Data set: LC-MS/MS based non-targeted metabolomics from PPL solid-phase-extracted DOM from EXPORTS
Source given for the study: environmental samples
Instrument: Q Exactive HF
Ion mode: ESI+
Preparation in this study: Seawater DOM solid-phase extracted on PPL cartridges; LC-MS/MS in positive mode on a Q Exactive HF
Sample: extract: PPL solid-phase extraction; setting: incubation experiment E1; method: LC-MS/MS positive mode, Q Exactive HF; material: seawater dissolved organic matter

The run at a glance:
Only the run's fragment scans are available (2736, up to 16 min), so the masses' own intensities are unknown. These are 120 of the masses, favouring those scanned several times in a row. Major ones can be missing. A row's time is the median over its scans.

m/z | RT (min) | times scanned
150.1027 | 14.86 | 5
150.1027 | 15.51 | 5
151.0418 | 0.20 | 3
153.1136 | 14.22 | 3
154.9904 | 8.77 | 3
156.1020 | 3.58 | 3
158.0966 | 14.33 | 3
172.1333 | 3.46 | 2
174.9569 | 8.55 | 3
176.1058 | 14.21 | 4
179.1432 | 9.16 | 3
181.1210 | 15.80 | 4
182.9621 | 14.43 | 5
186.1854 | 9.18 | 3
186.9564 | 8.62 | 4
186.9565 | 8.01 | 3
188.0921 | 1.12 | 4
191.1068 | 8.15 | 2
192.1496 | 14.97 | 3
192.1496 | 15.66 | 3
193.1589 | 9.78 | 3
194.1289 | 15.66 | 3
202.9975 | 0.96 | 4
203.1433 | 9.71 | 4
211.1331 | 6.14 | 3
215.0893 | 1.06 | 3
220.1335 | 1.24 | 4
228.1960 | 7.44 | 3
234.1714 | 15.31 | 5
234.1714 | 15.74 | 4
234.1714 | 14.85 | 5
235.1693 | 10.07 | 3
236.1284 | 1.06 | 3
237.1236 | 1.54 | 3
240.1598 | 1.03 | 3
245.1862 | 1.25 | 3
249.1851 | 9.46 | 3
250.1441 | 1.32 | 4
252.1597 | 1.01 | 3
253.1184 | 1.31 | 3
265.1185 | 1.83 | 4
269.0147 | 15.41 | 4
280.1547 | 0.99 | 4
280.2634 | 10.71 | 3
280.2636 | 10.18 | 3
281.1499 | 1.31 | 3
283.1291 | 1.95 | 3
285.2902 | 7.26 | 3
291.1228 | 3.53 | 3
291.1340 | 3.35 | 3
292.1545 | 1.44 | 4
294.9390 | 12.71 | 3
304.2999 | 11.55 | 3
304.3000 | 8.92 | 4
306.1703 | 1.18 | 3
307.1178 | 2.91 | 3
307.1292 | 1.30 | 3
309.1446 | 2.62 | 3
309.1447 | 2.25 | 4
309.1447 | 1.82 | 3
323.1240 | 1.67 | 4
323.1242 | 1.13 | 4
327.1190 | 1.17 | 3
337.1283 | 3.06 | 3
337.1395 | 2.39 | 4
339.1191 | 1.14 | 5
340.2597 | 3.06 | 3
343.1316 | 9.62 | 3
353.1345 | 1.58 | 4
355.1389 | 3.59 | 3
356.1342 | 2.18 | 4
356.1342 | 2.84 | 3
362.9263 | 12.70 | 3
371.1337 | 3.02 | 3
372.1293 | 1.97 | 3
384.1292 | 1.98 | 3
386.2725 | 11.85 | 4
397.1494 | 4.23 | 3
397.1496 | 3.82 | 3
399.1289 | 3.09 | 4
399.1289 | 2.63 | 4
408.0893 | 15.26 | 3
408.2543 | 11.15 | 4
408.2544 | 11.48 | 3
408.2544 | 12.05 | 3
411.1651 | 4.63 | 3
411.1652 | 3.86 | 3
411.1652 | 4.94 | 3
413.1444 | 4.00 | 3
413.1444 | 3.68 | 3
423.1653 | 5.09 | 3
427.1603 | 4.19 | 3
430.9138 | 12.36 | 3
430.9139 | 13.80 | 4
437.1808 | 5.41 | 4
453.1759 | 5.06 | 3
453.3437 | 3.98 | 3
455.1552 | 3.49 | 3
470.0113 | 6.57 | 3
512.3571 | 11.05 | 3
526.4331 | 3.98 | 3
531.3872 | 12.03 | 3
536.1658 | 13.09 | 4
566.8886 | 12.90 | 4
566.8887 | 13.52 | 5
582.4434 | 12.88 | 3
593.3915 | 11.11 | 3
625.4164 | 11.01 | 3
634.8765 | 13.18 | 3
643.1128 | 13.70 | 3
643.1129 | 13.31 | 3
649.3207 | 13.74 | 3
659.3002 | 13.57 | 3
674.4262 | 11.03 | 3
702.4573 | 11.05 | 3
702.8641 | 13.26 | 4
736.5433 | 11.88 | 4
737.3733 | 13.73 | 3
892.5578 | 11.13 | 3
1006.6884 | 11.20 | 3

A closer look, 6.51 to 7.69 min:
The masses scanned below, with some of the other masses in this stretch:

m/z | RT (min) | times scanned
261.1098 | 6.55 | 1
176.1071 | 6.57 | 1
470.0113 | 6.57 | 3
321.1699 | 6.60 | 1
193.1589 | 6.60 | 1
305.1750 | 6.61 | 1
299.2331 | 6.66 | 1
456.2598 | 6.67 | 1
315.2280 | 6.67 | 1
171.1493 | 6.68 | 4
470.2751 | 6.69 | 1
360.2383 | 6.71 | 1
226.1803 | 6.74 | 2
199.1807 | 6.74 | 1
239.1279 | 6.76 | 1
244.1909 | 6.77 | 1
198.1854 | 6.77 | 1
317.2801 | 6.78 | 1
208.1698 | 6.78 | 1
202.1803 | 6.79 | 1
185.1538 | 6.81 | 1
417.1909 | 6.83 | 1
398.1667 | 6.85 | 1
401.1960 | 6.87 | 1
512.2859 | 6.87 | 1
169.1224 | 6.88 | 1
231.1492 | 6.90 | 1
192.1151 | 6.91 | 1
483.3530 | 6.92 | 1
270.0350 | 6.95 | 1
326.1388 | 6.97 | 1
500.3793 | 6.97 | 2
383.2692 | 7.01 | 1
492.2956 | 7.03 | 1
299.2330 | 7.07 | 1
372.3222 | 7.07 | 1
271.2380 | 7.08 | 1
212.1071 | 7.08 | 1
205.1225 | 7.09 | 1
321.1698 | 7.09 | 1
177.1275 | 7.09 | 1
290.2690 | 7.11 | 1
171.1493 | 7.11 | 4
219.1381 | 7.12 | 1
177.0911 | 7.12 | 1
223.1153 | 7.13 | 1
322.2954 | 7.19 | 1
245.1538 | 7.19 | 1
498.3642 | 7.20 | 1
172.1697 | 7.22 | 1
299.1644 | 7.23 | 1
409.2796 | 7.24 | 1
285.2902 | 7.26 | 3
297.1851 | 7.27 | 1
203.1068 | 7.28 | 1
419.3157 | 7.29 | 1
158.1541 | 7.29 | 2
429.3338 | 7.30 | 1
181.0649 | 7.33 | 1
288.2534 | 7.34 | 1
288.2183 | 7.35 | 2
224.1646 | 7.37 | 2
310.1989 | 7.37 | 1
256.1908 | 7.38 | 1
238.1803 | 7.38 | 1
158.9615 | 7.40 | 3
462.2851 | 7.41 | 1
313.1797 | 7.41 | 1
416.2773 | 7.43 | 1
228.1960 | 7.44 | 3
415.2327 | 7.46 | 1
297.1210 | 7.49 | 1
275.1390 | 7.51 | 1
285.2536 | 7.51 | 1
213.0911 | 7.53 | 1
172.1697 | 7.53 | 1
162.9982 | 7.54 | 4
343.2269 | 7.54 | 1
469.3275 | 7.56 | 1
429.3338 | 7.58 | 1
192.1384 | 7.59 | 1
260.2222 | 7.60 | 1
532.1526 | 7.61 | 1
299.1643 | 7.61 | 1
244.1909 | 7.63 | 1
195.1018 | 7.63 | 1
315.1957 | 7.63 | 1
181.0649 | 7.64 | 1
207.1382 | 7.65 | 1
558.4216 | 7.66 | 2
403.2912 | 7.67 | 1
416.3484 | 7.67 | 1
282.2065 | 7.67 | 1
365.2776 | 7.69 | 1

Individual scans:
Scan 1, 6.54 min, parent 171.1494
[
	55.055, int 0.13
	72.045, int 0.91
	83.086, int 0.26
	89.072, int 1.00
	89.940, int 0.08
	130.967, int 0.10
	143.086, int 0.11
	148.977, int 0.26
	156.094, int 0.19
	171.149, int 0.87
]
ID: [M+H]+ of C9H18N2O; best candidate, uncertain: 3-Cyclohexyl-1,1-dimethylurea, CN(C)C(=O)NC1CCCCC1. Estimated probability 0.54.
Possible structures for C9H18N2O [M+H]+ (probability):
0.54 3-Cyclohexyl-1,1-dimethylurea, CN(C)C(=O)NC1CCCCC1
0.46 other
Peak assignments:
171.149 C9H19N2O+ (precursor)
89.072 C3H9N2O+
83.086 C6H11+
72.045 C3H6NO+
55.055 C4H7+

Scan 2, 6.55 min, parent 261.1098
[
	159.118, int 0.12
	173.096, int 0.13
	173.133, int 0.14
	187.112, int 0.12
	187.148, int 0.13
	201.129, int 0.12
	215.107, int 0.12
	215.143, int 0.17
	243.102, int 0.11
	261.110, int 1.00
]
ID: C13H18NaO4+; most likely C13H18O4 as [M+Na]+. No structure assigned. Estimated probability 0.87.
Peak assignments:
261.110 C13H18NaO4+ (precursor)
187.112 C13H15O+
159.118 C12H15+

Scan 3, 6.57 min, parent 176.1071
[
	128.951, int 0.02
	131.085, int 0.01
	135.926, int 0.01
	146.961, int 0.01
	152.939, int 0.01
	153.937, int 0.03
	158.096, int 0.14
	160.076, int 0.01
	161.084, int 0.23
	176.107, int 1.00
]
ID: C11H14NO+; most likely C11H13NO as [M+H]+. No structure assigned. Estimated probability 0.84.
Possible structures for C11H13NO [M+H]+ (probability):
0.24 P-Dimethylaminocinnamaldehyde, CN(C)c1ccc(C=CC=O)cc1
0.04 2,4,7-trimethyl-1H-indol-6-ol, Cc1cc2c(C)cc(O)c(C)c2[nH]1
0.72 other
Peak assignments:
176.107 C11H14NO+ (precursor)
161.084 C10H11NO+•
158.096 C11H12N+

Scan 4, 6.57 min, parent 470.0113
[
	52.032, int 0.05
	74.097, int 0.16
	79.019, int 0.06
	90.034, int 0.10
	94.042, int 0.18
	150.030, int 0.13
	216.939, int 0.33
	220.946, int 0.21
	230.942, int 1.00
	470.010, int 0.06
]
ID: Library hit: Iodonitrotetrazolium; C19H13IN5O2; [M]+; O=[N+]([O-])c1ccc(-[n+]2nc(-c3ccccc3)nn2-c2ccc(I)cc2)cc1.

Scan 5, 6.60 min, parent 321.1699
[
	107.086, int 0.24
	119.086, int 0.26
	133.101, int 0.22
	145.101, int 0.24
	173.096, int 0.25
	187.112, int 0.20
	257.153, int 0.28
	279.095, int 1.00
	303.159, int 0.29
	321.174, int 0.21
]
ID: C18H25O5+; most likely C18H24O5 as [M+H]+. No structure assigned. Estimated probability 0.86.
Peak assignments:
321.174 C18H25O5+ (precursor)
303.159 C18H23O4+
187.112 C13H15O+
173.096 C12H13O+
145.101 C11H13+
133.101 C10H13+
119.086 C9H11+
107.086 C8H11+

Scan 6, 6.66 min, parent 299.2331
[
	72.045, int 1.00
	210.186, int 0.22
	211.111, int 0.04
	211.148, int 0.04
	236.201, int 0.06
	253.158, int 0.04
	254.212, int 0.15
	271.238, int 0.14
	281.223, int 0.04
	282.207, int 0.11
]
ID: Best ion formula, uncertain: C16H31N2O3+. Estimated probability 0.77.
Peak assignments:
282.207 C16H28NO3+
281.223 C16H29N2O2+
254.212 C15H28NO2+
210.186 C13H24NO+
72.045 C3H6NO+

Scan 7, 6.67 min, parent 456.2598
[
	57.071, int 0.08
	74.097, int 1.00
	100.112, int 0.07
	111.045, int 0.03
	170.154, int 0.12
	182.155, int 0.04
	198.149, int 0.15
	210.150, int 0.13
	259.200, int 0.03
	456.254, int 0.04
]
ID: Tentative formulas, best first: C23H38NO8+, score 0.85. Under C23H38NO8+: assigned product ions: 210.150 C12H20NO2+, 198.149 C11H20NO2+, 182.155 C11H20NO+, 170.154 C10H20NO+, 57.071 C4H9+.

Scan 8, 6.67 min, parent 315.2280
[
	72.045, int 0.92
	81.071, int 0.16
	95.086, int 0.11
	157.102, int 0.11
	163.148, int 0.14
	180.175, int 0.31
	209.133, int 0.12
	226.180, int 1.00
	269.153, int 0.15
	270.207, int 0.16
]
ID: Best ion formula, uncertain: C16H31N2O4+. Estimated probability 0.77.
Peak assignments:
270.207 C15H28NO3+
226.180 C13H24NO2+
180.175 C12H22N+
163.148 C12H19+
157.102 C12H13+
95.086 C7H11+
81.071 C6H9+
72.045 C3H6NO+

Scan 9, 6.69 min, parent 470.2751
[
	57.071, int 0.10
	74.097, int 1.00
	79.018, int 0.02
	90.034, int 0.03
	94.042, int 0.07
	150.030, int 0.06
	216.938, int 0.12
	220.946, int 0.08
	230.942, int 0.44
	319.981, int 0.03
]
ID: Best ion formula, uncertain: C24H40NO8+. Another ion of the same compound would help confirm this. Estimated probability 0.57.
Peak assignments:
74.097 C4H12N+
57.071 C4H9+

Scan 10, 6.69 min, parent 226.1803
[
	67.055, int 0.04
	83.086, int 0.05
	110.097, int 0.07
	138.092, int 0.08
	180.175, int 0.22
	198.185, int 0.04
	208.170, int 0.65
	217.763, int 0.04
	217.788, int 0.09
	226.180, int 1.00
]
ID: Ion formula C13H24NO2+; adduct and structure open. Estimated probability 1.00.
Peak assignments:
226.180 C13H24NO2+ (precursor)
208.170 C13H22NO+
198.185 C12H24NO+
180.175 C12H22N+
138.092 C8H12NO+
110.097 C7H12N+
83.086 C6H11+
67.055 C5H7+

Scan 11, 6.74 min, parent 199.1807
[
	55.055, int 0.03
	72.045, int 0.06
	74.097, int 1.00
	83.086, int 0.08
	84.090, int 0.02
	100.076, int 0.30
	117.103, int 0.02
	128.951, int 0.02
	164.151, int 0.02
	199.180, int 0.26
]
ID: C11H23N2O+; most likely C11H22N2O as [M+H]+. No structure assigned. Estimated probability 0.95.
Possible structures for C11H22N2O [M+H]+ (probability):
0.20 3-cyclohexyl-1,1-diethylurea, CCN(CC)C(=O)NC1CCCCC1
0.80 other
Peak assignments:
199.180 C11H23N2O+ (precursor)
100.076 C5H10NO+
83.086 C6H11+
74.097 C4H12N+
72.045 C3H6NO+

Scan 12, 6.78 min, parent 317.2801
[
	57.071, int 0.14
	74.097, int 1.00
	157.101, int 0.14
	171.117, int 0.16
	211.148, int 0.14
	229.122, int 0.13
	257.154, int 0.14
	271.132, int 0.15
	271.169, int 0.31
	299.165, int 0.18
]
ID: Low-mass fragments fit 74.097 C4H12N+, 57.071 C4H9+.

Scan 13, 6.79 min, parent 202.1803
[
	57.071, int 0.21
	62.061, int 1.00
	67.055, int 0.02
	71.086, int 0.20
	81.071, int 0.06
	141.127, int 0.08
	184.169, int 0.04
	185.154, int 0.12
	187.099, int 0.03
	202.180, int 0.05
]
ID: [M+H]+ of C11H23NO2; best candidate, uncertain: N-(2-hydroxyethyl)nonanamide, CCCCCCCCC(=O)NCCO. Estimated probability 0.68.
Possible structures for C11H23NO2 [M+H]+ (probability):
0.68 N-(2-hydroxyethyl)nonanamide, CCCCCCCCC(=O)NCCO
0.32 other
Peak assignments:
202.180 C11H24NO2+ (precursor)
185.154 C11H21O2+
184.169 C11H22NO+
141.127 C9H17O+
81.071 C6H9+
71.086 C5H11+
62.061 C2H8NO+
57.071 C4H9+

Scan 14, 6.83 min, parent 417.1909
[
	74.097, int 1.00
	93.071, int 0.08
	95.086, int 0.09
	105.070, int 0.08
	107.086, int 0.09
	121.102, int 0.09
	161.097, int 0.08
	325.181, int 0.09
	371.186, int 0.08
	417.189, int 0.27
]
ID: Best ion formula, uncertain: C23H29O7+. Some main peaks are unassigned, so the spectrum may be mixed.

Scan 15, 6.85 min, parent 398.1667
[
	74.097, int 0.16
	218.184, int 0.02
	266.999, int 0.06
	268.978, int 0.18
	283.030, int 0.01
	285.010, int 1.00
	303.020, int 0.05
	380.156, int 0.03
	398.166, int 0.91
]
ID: Likely siloxane background ion. Estimated probability 0.95.

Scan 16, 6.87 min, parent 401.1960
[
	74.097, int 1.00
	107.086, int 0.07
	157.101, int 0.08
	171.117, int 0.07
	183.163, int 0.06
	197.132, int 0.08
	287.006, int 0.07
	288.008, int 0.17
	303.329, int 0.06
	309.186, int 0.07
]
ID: Best ion formula, uncertain: C23H29O6+. Some main peaks are unassigned, so the spectrum may be mixed.

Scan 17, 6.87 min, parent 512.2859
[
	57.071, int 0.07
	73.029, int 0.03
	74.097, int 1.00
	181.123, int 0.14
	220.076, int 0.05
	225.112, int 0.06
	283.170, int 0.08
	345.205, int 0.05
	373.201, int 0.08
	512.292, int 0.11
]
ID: Best ion formula, uncertain: C26H42NO9+. Another ion of the same compound would help confirm this. Estimated probability 0.81.
Peak assignments:
512.292 C26H42NO9+ (precursor)
220.076 C15H10NO+
181.123 C11H17O2+
74.097 C4H12N+
57.071 C4H9+

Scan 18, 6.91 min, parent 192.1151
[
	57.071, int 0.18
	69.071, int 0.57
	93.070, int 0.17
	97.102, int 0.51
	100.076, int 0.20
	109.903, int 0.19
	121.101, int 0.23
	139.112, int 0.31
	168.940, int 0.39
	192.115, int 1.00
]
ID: Low-mass fragments fit 121.101 C9H13+, 100.076 C5H10NO+, 97.102 C7H13+, 93.070 C7H9+, 69.071 C5H9+, 57.071 C4H9+.

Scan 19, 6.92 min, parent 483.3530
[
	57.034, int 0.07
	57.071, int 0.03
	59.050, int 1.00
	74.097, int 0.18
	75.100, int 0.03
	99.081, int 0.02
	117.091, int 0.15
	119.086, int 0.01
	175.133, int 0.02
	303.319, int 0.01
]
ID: Neutral formula C24H50O9 ([M+H]+); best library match PPG (8), SMILES CC(O)COC(C)COC(C)COC(C)COC(C)COC(C)COC(C)COC(C)CO. A positional isomer or stereoisomer could give the same spectrum.
Peak assignments:
175.133 C9H19O3+
117.091 C6H13O2+
99.081 C6H11O+
59.050 C3H7O+
57.034 C3H5O+

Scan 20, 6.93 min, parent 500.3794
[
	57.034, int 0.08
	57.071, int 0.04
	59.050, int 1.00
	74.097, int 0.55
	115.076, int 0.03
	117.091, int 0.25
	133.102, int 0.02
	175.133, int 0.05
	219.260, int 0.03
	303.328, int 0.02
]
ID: Elutes with scan 19, and together they fit one molecule, C24H50O9, as [M+H]+ there and [M+NH4]+ here. That would make the ion C24H54NO9+.
Peak assignments:
175.133 C9H19O3+
117.091 C6H13O2+
59.050 C3H7O+
57.071 C4H9+
57.034 C3H5O+

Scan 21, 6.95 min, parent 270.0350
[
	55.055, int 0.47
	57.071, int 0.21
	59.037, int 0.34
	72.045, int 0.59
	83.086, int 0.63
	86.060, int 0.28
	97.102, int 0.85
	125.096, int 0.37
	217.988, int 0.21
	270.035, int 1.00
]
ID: Low-mass fragments fit 72.045 C3H6NO+, 57.071 C4H9+.

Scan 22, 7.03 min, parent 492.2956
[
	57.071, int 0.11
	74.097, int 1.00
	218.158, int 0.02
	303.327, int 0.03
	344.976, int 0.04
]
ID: Tentative formulas, best first: C27H42NO7+, score 0.25. Low-mass fragments fit 74.097 C4H12N+.

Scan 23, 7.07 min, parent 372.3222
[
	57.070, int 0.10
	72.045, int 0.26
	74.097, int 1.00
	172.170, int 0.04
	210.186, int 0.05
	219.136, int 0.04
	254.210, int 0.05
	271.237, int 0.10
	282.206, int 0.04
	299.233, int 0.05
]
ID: Tentative formulas, best first: C20H42N3O3+, score 0.70. If right, neutral C20H41N3O3, [M+H]+. Under C20H42N3O3+: peaks explained: 210.186 C13H24NO+, 74.097 C4H12N+, 72.045 C3H6NO+, 57.070 C4H9+.

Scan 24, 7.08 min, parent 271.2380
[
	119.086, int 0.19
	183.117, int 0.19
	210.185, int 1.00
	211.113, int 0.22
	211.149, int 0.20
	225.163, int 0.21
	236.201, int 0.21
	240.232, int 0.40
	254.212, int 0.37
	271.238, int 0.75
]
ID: Tentative formulas, best first: C15H31N2O2+, score 0.87. If right, neutral C15H30N2O2, [M+H]+. Under C15H31N2O2+: peaks explained: 254.212 C15H28NO2+, 236.201 C15H26NO+, 210.185 C13H24NO+, 119.086 C9H11+. Losses from the precursor: NH3 to 254.212, H2O + NH3 to 236.201.

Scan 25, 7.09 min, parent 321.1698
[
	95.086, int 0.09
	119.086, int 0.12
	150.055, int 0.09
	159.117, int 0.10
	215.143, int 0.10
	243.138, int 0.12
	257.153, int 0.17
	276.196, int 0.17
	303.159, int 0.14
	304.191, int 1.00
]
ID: Ion formula C18H25O5+; adduct and structure open. Some main peaks are unassigned, so the spectrum may be mixed.

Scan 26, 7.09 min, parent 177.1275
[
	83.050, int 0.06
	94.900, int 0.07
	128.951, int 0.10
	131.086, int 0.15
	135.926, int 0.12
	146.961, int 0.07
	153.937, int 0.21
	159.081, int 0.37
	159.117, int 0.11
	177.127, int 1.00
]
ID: C12H17O+; most likely C12H16O as [M+H]+. No structure assigned.

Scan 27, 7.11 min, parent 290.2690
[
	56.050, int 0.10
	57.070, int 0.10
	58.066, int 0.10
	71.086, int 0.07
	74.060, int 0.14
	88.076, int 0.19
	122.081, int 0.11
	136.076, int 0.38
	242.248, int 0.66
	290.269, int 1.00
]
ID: [M+H]+ of C16H35NO3; a weak lead is N,N-bis(2-hydroxyethyl)dodecan-1-amine oxide, CCCCCCCCCCCC[N+]([O-])(CCO)CCO or something close to it. Estimated probability 0.60. Likely class: Organonitrogen compounds.
Peak assignments:
290.269 C16H36NO3+ (precursor)
242.248 C15H32NO+
122.081 C4H12NO3+
88.076 C4H10NO+
74.060 C3H8NO+
71.086 C5H11+
58.066 C3H8N+
57.070 C4H9+
56.050 C3H6N+

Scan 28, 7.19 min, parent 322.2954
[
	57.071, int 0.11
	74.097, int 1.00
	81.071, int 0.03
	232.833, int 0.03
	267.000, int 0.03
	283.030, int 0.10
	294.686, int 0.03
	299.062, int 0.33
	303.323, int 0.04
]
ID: Low-mass fragments fit 74.097 C4H12N+, 57.071 C4H9+.

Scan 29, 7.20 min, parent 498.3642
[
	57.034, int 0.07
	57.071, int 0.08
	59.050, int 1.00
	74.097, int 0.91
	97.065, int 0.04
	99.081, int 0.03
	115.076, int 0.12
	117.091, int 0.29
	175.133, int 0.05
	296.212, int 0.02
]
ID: Best ion formula, uncertain: C24H52NO9+. This spectrum alone may not be enough to confirm it. Estimated probability 0.73.
Peak assignments:
175.133 C9H19O3+
117.091 C6H13O2+
115.076 C6H11O2+
59.050 C3H7O+
57.071 C4H9+
57.034 C3H5O+

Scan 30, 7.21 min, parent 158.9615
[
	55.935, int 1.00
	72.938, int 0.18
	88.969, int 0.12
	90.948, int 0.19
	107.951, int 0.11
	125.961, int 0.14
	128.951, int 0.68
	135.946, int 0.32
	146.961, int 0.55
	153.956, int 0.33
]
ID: Likely salt cluster ion. Estimated probability 0.80.

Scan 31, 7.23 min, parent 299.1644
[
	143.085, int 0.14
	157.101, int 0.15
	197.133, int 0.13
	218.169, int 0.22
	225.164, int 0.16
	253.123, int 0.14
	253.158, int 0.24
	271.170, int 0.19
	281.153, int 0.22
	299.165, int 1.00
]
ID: Ion formula C19H23O3+; adduct and structure open. Estimated probability 1.00.
Peak assignments:
299.165 C19H23O3+ (precursor)
271.170 C18H23O2+
253.123 C17H17O2+
225.164 C17H21+
197.133 C15H17+
157.101 C12H13+
143.085 C11H11+

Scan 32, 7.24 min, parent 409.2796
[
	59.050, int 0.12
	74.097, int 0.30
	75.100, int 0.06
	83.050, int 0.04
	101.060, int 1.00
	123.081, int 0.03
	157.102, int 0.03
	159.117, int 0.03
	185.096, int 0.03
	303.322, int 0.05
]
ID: Best ion formula, uncertain: C20H41O8+. Estimated probability 0.73.
Peak assignments:
101.060 C5H9O2+
83.050 C5H7O+
59.050 C3H7O+

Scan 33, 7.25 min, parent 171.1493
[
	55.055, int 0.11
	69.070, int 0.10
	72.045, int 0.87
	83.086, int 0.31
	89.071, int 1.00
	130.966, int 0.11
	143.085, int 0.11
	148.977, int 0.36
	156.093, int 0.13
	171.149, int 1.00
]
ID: C9H19N2O+; most likely C9H18N2O as [M+H]+. No structure assigned. Estimated probability 0.87.
Possible structures for C9H18N2O [M+H]+ (probability):
0.49 3-Cyclohexyl-1,1-dimethylurea, CN(C)C(=O)NC1CCCCC1
0.51 other
Peak assignments:
171.149 C9H19N2O+ (precursor)
89.071 C3H9N2O+
83.086 C6H11+
72.045 C3H6NO+
69.070 C5H9+
55.055 C4H7+

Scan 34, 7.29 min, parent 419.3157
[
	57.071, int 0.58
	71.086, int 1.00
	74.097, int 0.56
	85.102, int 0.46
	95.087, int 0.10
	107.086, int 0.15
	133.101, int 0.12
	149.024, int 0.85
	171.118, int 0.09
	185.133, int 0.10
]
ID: [M+H]+ of C26H42O4; a weak lead is Maxacalcitol, C=C1C(=CC=C2CCCC3(C)C2CCC3C(C)OCCC(C)(C)O)CC(O)CC1O or something close to it. Estimated probability 0.57. Likely class: Benzene and substituted derivatives. A better scan would help confirm this.
Possible structures for C26H42O4 [M+H]+ (probability):
0.39 Maxacalcitol, C=C1C(=CC=C2CCCC3(C)C2CCC3C(C)OCCC(C)(C)O)CC(O)CC1O
0.07 Diisononyl phthalate, CC(C)CCCCCCOC(=O)c1ccccc1C(=O)OCCCCCCC(C)C
0.05 Octyl decyl phthalate, CCCCCCCCCCOC(=O)c1ccccc1C(=O)OCCCCCCCC
0.49 other
Peak assignments:
185.133 C14H17+
171.118 C13H15+
149.024 C8H5O3+
133.101 C10H13+
107.086 C8H11+
95.087 C7H11+
85.102 C6H13+
71.086 C5H11+
57.071 C4H9+

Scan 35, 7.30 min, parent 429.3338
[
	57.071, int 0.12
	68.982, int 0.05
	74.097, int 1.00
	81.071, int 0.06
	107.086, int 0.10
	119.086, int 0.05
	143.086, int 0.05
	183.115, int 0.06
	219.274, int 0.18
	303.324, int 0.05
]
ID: Tentative formulas, best first: C23H45N2O5+, score 0.14. Low-mass fragments fit 143.086 C11H11+, 119.086 C9H11+, 107.086 C8H11+, 81.071 C6H9+, 74.097 C4H12N+, 57.071 C4H9+.

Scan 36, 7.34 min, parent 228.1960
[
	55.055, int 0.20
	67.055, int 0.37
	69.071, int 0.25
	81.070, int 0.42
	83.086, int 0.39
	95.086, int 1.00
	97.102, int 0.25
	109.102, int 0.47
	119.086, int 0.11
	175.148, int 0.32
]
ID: Ion formula C13H26NO2+; adduct and structure open. Estimated probability 1.00.
Peak assignments:
175.148 C13H19+
119.086 C9H11+
109.102 C8H13+
97.102 C7H13+
95.086 C7H11+
83.086 C6H11+
81.070 C6H9+
69.071 C5H9+
67.055 C5H7+
55.055 C4H7+

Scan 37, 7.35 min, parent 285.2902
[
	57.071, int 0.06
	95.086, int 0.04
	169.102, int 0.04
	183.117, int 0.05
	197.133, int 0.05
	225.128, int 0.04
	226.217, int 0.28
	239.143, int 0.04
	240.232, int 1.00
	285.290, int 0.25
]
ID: C17H37N2O+; most likely C17H36N2O as [M+H]+. No structure assigned. Estimated probability 0.85.
Possible structures for C17H36N2O [M+H]+ (probability):
0.17 N-[3-(Dimethylamino)propyl]dodecanamide, CCCCCCCCCCCC(=O)NCCCN(C)C
0.83 other
Peak assignments:
285.290 C17H37N2O+ (precursor)
240.232 C15H30NO+
226.217 C14H28NO+
57.071 C4H9+

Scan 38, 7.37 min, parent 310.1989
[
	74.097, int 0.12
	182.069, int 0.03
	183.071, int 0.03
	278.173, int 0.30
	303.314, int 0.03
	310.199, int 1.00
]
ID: C15H29NNaO4+; most likely C15H29NO4 as [M+Na]+. No structure assigned. Estimated probability 0.72.
Peak assignments:
310.199 C15H29NNaO4+ (precursor)
278.173 C14H25NNaO3+
74.097 C4H12N+

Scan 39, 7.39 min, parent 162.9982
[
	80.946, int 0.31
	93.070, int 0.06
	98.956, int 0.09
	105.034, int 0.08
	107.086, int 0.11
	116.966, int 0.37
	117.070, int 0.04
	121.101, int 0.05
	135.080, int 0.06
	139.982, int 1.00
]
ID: Likely inorganic or metal-containing ion. A better scan would help confirm this. Estimated probability 0.78.

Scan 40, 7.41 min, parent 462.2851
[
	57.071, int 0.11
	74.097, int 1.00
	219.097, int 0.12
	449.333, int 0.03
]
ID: Best ion formula, uncertain: C26H40NO6+. Estimated probability 0.64.
Peak assignments:
57.071 C4H9+

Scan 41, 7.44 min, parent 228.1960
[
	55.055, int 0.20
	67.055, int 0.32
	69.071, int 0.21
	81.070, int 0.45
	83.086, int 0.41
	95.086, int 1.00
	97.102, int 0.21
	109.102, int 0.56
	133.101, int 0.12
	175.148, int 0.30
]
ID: Ion formula C13H26NO2+; adduct and structure open. Estimated probability 1.00.
Peak assignments:
175.148 C13H19+
133.101 C10H13+
109.102 C8H13+
97.102 C7H13+
95.086 C7H11+
83.086 C6H11+
81.070 C6H9+
69.071 C5H9+
67.055 C5H7+
55.055 C4H7+

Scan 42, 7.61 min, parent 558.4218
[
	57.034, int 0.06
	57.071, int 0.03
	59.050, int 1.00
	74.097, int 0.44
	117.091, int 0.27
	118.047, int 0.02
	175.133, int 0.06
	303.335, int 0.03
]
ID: Ion formula C27H60NO10+; adduct and structure open. Estimated probability 0.97. Likely class: Organooxygen compounds.
Peak assignments:
175.133 C9H19O3+
117.091 C6H13O2+
59.050 C3H7O+
57.034 C3H5O+

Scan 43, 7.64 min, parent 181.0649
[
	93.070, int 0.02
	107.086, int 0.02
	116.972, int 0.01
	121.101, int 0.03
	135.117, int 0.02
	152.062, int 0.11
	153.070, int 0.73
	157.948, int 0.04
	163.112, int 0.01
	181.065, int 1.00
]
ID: Ion formula C13H9O+; adduct and structure open. Estimated probability 1.00.
Peak assignments:
153.070 C12H9+
152.062 C12H8+•

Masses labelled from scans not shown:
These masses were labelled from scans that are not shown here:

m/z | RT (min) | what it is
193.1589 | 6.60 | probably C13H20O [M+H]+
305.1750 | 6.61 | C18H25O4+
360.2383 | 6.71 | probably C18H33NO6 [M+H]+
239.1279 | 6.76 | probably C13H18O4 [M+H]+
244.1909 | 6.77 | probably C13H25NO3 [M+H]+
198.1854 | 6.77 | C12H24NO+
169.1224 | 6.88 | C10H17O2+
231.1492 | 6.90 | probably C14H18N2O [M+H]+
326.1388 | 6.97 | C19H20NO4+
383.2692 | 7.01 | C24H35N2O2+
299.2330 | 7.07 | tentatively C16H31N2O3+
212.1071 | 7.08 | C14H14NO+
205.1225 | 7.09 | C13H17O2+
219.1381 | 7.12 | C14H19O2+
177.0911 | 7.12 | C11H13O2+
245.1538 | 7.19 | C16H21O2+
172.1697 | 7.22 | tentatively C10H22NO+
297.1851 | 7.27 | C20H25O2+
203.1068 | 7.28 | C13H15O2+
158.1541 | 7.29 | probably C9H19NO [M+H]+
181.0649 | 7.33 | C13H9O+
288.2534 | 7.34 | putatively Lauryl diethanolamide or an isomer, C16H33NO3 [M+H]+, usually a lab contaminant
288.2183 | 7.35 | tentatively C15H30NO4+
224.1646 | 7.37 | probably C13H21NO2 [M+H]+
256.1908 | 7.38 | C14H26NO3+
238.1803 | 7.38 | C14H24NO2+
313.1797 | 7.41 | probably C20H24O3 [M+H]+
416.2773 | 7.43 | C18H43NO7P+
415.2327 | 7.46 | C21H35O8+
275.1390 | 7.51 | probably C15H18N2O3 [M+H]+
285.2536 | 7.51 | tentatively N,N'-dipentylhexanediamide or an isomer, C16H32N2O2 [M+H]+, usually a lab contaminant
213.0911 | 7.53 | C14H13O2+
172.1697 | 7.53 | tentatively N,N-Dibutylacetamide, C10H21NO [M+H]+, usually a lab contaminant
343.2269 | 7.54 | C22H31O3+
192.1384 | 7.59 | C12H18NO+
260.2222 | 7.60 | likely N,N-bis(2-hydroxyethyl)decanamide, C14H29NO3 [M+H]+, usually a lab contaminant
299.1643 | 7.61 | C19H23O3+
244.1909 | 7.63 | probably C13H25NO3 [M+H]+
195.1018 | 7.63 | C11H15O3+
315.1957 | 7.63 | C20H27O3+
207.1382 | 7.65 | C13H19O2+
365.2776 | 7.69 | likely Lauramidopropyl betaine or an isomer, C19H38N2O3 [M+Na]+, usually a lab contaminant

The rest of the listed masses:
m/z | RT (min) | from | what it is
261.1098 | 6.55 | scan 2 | probably C13H18O4 [M+Na]+
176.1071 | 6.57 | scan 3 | probably C11H13NO [M+H]+
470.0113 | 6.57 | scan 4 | putatively Iodonitrotetrazolium, C19H13IN5O2 [M]+
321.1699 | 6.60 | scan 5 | probably C18H24O5 [M+H]+
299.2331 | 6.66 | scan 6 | tentatively C16H31N2O3+
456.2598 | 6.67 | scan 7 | unlabelled
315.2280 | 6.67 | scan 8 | tentatively C16H31N2O4+
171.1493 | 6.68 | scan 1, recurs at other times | tentatively 3-Cyclohexyl-1,1-dimethylurea, C9H18N2O [M+H]+ (perhaps background, or a peak's tail)
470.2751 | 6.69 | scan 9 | tentatively C24H40NO8+
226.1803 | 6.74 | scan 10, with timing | probably [M+H-H2O]+ of the molecule that gives 244.1909 (C13H25NO3)
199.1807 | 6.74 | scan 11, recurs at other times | probably C11H22N2O [M+H]+ (perhaps background, or a peak's tail)
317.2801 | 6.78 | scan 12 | unlabelled
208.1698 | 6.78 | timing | probably [M+H-2H2O]+ of the molecule that gives 244.1909 (C13H25NO3)
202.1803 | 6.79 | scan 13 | tentatively N-(2-hydroxyethyl)nonanamide, C11H23NO2 [M+H]+
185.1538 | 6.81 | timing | probably [M+H-NH3]+ of the molecule that gives 202.1803 (tentatively N-(2-hydroxyethyl)nonanamide)
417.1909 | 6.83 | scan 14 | tentatively C23H29O7+ (the spectrum may be mixed)
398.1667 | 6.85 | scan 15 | probably a siloxane background ion
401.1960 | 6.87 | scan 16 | tentatively C23H29O6+ (the spectrum may be mixed)
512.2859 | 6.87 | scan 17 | tentatively C26H42NO9+
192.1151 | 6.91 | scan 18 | unlabelled
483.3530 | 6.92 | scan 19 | putatively PPG (8), C24H50O9 [M+H]+, usually a lab contaminant
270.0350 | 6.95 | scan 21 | unlabelled
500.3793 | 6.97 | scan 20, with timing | probably [M+NH4]+ of the molecule that gives 483.3530 (putatively PPG (8)), usually a lab contaminant
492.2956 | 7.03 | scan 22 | unlabelled
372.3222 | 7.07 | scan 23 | unlabelled
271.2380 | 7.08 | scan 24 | unlabelled
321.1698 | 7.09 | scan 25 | probably C18H25O5+ (the spectrum may be mixed)
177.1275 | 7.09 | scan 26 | probably C12H16O [M+H]+
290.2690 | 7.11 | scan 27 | tentatively N,N-bis(2-hydroxyethyl)dodecan-1-amine oxide or an isomer, C16H35NO3 [M+H]+, usually a lab contaminant
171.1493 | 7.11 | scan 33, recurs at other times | probably C9H18N2O [M+H]+ (perhaps background, or a peak's tail)
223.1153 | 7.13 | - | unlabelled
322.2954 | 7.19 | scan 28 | unlabelled
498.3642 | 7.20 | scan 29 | tentatively C24H52NO9+
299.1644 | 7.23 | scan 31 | C19H23O3+
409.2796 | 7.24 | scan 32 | tentatively C20H41O8+
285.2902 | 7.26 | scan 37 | probably C17H36N2O [M+H]+
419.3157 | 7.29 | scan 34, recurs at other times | tentatively Maxacalcitol or an isomer, C26H42O4 [M+H]+ (perhaps background, or a peak's tail)
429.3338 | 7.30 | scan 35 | unlabelled
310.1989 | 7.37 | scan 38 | probably C15H29NO4 [M+Na]+
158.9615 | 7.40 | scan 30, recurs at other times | probably a salt cluster ion (perhaps background, or a peak's tail)
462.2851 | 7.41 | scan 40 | tentatively C26H40NO6+
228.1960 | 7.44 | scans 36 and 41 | C13H26NO2+
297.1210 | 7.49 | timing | probably [M+Na]+ of the molecule that gives 275.1390 (C15H18N2O3)
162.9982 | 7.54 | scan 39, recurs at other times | probably an inorganic or metal-containing ion (perhaps background, or a peak's tail)
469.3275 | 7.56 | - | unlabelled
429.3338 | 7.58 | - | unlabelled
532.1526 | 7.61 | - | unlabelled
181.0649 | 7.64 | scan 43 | C13H9O+
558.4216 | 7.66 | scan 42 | C27H60NO10+
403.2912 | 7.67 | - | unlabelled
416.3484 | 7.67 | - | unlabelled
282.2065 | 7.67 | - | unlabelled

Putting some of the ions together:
- At 6.77 min, 3 masses probably come from one molecule, C13H25NO3: 244.1909 [M+H]+, 226.1803 [M+H-H2O]+ and 208.1698 [M+H-2H2O]+.
- At 6.79 min, 2 masses probably come from one molecule, tentatively N-(2-hydroxyethyl)nonanamide (C11H23NO2): 202.1803 [M+H]+ and 185.1538 [M+H-NH3]+.
- At 6.92 min, 2 masses probably come from one molecule, putatively PPG (8) (C24H50O9), usually a lab contaminant: 483.3530 [M+H]+ and 500.3793 [M+NH4]+.
- At 7.51 min, 2 masses probably come from one molecule, C15H18N2O3: 275.1390 [M+H]+ and 297.1210 [M+Na]+.